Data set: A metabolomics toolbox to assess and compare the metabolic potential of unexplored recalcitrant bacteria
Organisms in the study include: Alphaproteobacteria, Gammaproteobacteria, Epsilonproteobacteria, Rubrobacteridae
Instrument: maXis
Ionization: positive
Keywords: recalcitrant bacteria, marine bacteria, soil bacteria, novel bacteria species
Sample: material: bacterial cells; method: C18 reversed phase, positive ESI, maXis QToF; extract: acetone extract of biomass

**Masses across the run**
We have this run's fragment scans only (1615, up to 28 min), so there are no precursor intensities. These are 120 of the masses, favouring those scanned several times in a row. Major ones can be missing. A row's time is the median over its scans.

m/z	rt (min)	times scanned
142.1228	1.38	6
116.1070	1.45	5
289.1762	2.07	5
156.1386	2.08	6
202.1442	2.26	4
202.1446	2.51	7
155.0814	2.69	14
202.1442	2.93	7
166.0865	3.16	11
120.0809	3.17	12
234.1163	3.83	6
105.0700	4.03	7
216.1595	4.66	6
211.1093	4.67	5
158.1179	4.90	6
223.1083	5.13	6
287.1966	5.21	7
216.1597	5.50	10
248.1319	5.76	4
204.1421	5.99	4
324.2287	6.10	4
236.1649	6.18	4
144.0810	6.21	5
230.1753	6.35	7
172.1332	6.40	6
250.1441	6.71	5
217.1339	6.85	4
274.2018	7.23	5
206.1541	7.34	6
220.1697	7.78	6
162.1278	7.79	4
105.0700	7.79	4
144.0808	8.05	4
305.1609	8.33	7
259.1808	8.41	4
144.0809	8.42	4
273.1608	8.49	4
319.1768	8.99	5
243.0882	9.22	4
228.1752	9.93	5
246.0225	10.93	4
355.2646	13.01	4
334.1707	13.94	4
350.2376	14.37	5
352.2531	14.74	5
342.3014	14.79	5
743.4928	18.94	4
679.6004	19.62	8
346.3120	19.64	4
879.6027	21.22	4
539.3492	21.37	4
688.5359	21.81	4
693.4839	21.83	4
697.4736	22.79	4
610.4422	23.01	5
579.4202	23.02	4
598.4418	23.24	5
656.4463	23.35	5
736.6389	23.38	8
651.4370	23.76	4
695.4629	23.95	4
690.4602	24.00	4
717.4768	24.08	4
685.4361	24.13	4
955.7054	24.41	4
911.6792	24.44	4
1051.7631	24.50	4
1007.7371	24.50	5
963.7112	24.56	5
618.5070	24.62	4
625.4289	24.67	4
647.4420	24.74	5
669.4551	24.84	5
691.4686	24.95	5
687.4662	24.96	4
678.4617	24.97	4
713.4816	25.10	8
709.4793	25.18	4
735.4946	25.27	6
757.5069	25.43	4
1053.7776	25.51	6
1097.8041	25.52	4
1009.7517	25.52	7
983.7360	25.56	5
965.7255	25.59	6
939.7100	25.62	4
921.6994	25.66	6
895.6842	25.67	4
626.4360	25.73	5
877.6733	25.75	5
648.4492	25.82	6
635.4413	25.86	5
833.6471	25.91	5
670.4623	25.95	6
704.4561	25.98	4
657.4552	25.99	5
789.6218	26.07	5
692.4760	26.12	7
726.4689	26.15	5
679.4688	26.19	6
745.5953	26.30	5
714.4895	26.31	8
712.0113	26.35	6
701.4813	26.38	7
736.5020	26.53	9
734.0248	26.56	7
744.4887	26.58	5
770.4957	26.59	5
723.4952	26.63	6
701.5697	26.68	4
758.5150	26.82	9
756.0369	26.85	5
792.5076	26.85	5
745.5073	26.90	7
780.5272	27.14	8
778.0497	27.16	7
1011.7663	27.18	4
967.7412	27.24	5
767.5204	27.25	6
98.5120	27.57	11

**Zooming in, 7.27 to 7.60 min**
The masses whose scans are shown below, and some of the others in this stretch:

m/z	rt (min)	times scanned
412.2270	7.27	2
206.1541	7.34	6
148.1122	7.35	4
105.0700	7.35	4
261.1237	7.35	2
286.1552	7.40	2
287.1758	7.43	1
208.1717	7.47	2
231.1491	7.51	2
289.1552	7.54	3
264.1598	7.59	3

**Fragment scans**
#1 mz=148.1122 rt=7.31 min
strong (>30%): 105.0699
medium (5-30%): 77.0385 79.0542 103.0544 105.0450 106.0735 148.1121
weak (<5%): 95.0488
Ion formula C10H14N+; adduct and structure open. Possibly formed in the source.
Peak formulas, by exact mass:
77.0385 = C6H5+
79.0542 = C6H7+
103.0544 = C8H7+
105.0699 = C8H9+
148.1121 = C10H14N+ (precursor)

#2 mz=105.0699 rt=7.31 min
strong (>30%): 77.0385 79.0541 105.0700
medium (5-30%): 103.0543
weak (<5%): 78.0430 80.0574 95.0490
Ion formula C8H9+; adduct and structure open.
Peak formulas, by exact mass:
77.0385 = C6H5+
79.0541 = C6H7+
105.0700 = C8H9+ (precursor)

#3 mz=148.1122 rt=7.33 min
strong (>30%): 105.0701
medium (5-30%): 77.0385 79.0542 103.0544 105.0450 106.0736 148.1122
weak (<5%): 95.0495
Ion formula C10H14N+; adduct and structure open. Possibly formed in the source.
Peak formulas, by exact mass:
77.0385 = C6H5+
79.0542 = C6H7+
103.0544 = C8H7+
105.0701 = C8H9+
148.1122 = C10H14N+ (precursor)

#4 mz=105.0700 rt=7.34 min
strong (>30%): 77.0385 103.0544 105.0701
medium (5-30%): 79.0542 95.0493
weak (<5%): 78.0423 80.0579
Ion formula C8H9+; adduct and structure open.
Peak formulas, by exact mass:
77.0385 = C6H5+
79.0542 = C6H7+
105.0701 = C8H9+ (precursor)

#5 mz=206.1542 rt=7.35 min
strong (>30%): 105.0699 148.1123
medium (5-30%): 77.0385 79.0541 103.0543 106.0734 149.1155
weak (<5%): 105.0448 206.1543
[M+H]+ of C13H19NO, probably CC(=O)CC(C)NCCc1ccccc1.
Candidates for C13H19NO [M+H]+, with the chance of each:
CC(=O)CC(C)NCCc1ccccc1 (81%)
4-[methyl(2-phenylethyl)amino]butan-2-one, CC(=O)CCN(C)CCc1ccccc1 (13%)
none of these (6%)
Peak formulas, by exact mass:
77.0385 = C6H5+ phenyl
79.0541 = C6H7+ (piece *c1ccccc1)
103.0543 = C8H7+
105.0699 = C8H9+ (piece *CCc1ccccc1)
148.1123 = C10H14N+ (piece *C(C)NCCc1ccccc1)
206.1543 = C13H20NO+ (precursor)

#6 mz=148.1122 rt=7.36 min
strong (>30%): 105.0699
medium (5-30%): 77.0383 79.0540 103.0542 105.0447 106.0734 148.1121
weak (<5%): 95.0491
Ion formula C10H14N+; adduct and structure open.
Peak formulas, by exact mass:
77.0383 = C6H5+
79.0540 = C6H7+
103.0542 = C8H7+
105.0699 = C8H9+
148.1121 = C10H14N+ (precursor)

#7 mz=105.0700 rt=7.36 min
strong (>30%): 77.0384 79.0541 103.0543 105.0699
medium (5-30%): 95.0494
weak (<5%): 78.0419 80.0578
Ion formula C8H9+; adduct and structure open.
Peak formulas, by exact mass:
77.0384 = C6H5+
79.0541 = C6H7+
105.0699 = C8H9+ (precursor)

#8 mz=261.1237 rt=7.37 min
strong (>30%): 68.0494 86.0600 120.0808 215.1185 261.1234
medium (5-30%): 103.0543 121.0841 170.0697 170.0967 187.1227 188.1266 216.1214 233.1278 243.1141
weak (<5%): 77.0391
Likely cyclo(-L-Phe-D-6-Hyp), O=C1C(Cc2ccccc2)N=C(O)C2(O)CCCN12 or a close isomer (C14H16N2O3, [M+H]+). Likely class: Carboxylic acids and derivatives.
Peak formulas, by exact mass:
68.0494 = C4H6N+
77.0391 = C6H5+
86.0600 = C4H8NO+
103.0543 = C8H7+
120.0808 = C8H10N+
170.0967 = C12H12N+
187.1227 = C12H15N2+
215.1185 = C13H15N2O+
233.1278 = C13H17N2O2+
243.1141 = C14H15N2O2+
261.1234 = C14H17N2O3+ (precursor)

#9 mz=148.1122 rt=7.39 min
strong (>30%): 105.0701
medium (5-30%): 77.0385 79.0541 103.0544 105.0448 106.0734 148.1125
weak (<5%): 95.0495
Ion formula C10H14N+; adduct and structure open. Possibly formed in the source.
Peak formulas, by exact mass:
77.0385 = C6H5+
79.0541 = C6H7+
103.0544 = C8H7+
105.0701 = C8H9+
148.1125 = C10H14N+ (precursor)

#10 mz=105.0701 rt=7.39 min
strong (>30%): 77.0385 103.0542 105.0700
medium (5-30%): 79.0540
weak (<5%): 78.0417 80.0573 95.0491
Ion formula C8H9+; adduct and structure open. Possibly formed in the source.
Peak formulas, by exact mass:
77.0385 = C6H5+
79.0540 = C6H7+
105.0700 = C8H9+ (precursor)

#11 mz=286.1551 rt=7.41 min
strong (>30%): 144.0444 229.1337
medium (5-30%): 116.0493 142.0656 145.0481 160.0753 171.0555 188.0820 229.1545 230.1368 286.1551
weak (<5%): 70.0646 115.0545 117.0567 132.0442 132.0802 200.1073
Candidate ion formulas, none certain: C16H20N3O2+ 0.80. The first would be C16H19N3O2 as [M+H]+. Under C16H20N3O2+: fragment formulas: 229.1337 C14H17N2O+, 188.0820 C10H10N3O+, 171.0555 C10H7N2O+, 160.0753 C10H10NO+, 144.0444 C9H6NO+, 142.0656 C10H8N+, 132.0802 C9H10N+, 132.0442 C8H6NO+, 116.0493 C8H6N+, 115.0545 C9H7+.

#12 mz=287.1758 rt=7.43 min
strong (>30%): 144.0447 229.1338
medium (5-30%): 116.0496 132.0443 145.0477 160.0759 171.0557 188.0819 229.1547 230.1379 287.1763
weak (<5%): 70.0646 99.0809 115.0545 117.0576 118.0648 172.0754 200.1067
Ion C17H23N2O2+, likely [M+H]+ of C17H22N2O2; structure open.
Peak formulas, by exact mass:
116.0496 = C8H6N+
132.0443 = C8H6NO+
144.0447 = C9H6NO+
160.0759 = C10H10NO+
171.0557 = C10H7N2O+
229.1338 = C14H17N2O+
287.1763 = C17H23N2O2+ (precursor)

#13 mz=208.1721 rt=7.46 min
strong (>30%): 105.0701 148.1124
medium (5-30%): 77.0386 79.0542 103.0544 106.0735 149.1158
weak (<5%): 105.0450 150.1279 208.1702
Ion C13H22NO+, likely [M+H]+ of C13H21NO; structure open. Likely class: Benzene and substituted derivatives.
Peak formulas, by exact mass:
77.0386 = C6H5+
79.0542 = C6H7+
103.0544 = C8H7+
105.0701 = C8H9+
148.1124 = C10H14N+
208.1702 = C13H22NO+ (precursor)

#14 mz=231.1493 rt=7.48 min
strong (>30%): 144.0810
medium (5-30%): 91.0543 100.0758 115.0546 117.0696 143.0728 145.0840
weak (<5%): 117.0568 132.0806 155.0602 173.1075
Ion C14H19N2O+, likely [M+H]+ of C14H18N2O; structure open.
Candidates for C14H18N2O [M+H]+, with the chance of each:
N-[2-(1H-indol-3-yl)ethyl]-2-methylpropanamide, CC(C)C(=O)NCCc1c[nH]c2ccccc12 (7%)
tryptamine-C4:0, CCCC(=O)NCCc1c[nH]c2ccccc12 (6%)
none of these (87%)
Peak formulas, by exact mass:
91.0543 = C7H7+
100.0758 = C5H10NO+
115.0546 = C9H7+
117.0696 = C9H9+
144.0810 = C10H10N+

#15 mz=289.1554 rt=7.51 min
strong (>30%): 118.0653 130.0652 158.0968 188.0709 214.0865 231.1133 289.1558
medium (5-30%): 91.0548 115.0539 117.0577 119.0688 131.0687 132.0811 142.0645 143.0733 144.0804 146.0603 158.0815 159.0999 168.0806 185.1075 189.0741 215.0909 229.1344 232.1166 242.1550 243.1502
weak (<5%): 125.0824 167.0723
C16H20N2O3, [M+H]+: CC(=O)CC(C)NC(Cc1c[nH]c2ccccc12)C(=O)O or an isomer (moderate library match).
Peak formulas, by exact mass:
118.0653 = C8H8N+
130.0652 = C9H8N+
132.0811 = C9H10N+
144.0804 = C10H10N+
146.0603 = C9H8NO+
158.0968 = C11H12N+
168.0806 = C12H10N+
185.1075 = C12H13N2+
188.0709 = C11H10NO2+
214.0865 = C13H12NO2+
231.1133 = C13H15N2O2+
243.1502 = C15H19N2O+
289.1558 = C16H21N2O3+ (precursor)

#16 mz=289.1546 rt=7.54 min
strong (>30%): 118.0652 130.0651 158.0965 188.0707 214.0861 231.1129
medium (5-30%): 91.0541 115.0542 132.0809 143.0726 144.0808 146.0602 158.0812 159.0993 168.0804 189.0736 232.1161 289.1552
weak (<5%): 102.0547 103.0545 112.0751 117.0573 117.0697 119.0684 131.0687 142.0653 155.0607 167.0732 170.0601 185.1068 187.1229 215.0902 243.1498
Level 3: C16H20N2O3 | [M+H]+ | CC(=O)CC(C)NC(Cc1c[nH]c2ccccc12)C(=O)O or isomer.
Peak formulas, by exact mass:
102.0547 = C4H8NO2+
112.0751 = C6H10NO+
118.0652 = C8H8N+
130.0651 = C9H8N+
132.0809 = C9H10N+
144.0808 = C10H10N+
146.0602 = C9H8NO+
158.0965 = C11H12N+
168.0804 = C12H10N+
170.0601 = C11H8NO+
185.1068 = C12H13N2+
187.1229 = C12H15N2+
188.0707 = C11H10NO2+
214.0861 = C13H12NO2+
231.1129 = C13H15N2O2+
243.1498 = C15H19N2O+
289.1552 = C16H21N2O3+ (precursor)

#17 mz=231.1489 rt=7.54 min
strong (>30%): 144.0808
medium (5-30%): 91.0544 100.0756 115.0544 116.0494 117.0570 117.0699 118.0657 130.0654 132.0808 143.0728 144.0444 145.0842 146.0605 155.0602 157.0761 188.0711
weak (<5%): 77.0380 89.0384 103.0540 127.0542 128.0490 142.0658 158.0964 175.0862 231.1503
Ion C14H19N2O+, likely [M+H]+ of C14H18N2O; structure open.
Candidates for C14H18N2O [M+H]+, with the chance of each:
N-[2-(1H-indol-3-yl)ethyl]-2-methylpropanamide, CC(C)C(=O)NCCc1c[nH]c2ccccc12 (7%)
tryptamine-C4:0, CCCC(=O)NCCc1c[nH]c2ccccc12 (6%)
none of these (87%)
Peak formulas, by exact mass:
91.0544 = C7H7+
100.0756 = C5H10NO+
115.0544 = C9H7+
116.0494 = C8H6N+
117.0699 = C9H9+
118.0657 = C8H8N+
130.0654 = C9H8N+
132.0808 = C9H10N+
144.0444 = C9H6NO+
144.0808 = C10H10N+
146.0605 = C9H8NO+
157.0761 = C10H9N2+
158.0964 = C11H12N+
231.1503 = C14H19N2O+ (precursor)

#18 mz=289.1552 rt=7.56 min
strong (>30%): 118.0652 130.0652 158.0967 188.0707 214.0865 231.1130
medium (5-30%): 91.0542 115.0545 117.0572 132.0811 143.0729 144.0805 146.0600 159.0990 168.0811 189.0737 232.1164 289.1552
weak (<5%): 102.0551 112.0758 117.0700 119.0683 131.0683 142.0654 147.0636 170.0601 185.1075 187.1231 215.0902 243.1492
C16H20N2O3, [M+H]+: CC(=O)CC(C)NC(Cc1c[nH]c2ccccc12)C(=O)O or an isomer (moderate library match).
Peak formulas, by exact mass:
102.0551 = C4H8NO2+
112.0758 = C6H10NO+
118.0652 = C8H8N+
130.0652 = C9H8N+
132.0811 = C9H10N+
144.0805 = C10H10N+
146.0600 = C9H8NO+
158.0967 = C11H12N+
168.0811 = C12H10N+
170.0601 = C11H8NO+
185.1075 = C12H13N2+
187.1231 = C12H15N2+
188.0707 = C11H10NO2+
214.0865 = C13H12NO2+
231.1130 = C13H15N2O2+
243.1492 = C15H19N2O+
289.1552 = C16H21N2O3+ (precursor)

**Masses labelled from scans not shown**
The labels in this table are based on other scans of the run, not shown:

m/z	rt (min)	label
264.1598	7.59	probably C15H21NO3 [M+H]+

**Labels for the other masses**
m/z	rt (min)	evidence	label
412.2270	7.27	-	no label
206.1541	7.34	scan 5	likely CC(=O)CC(C)NCCc1ccccc1, C13H19NO [M+H]+
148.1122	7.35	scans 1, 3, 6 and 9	C10H14N+
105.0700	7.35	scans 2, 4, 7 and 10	C8H9+
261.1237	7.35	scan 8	likely cyclo(-L-Phe-D-6-Hyp) or an isomer, C14H16N2O3 [M+H]+
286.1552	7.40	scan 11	no label
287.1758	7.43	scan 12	probably C17H22N2O2 [M+H]+
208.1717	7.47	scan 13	probably C13H21NO [M+H]+
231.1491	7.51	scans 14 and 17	probably C14H18N2O [M+H]+
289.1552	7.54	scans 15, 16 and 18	tentatively CC(=O)CC(C)NC(Cc1c[nH]c2ccccc12)C(=O)O or an isomer, C16H20N2O3 [M+H]+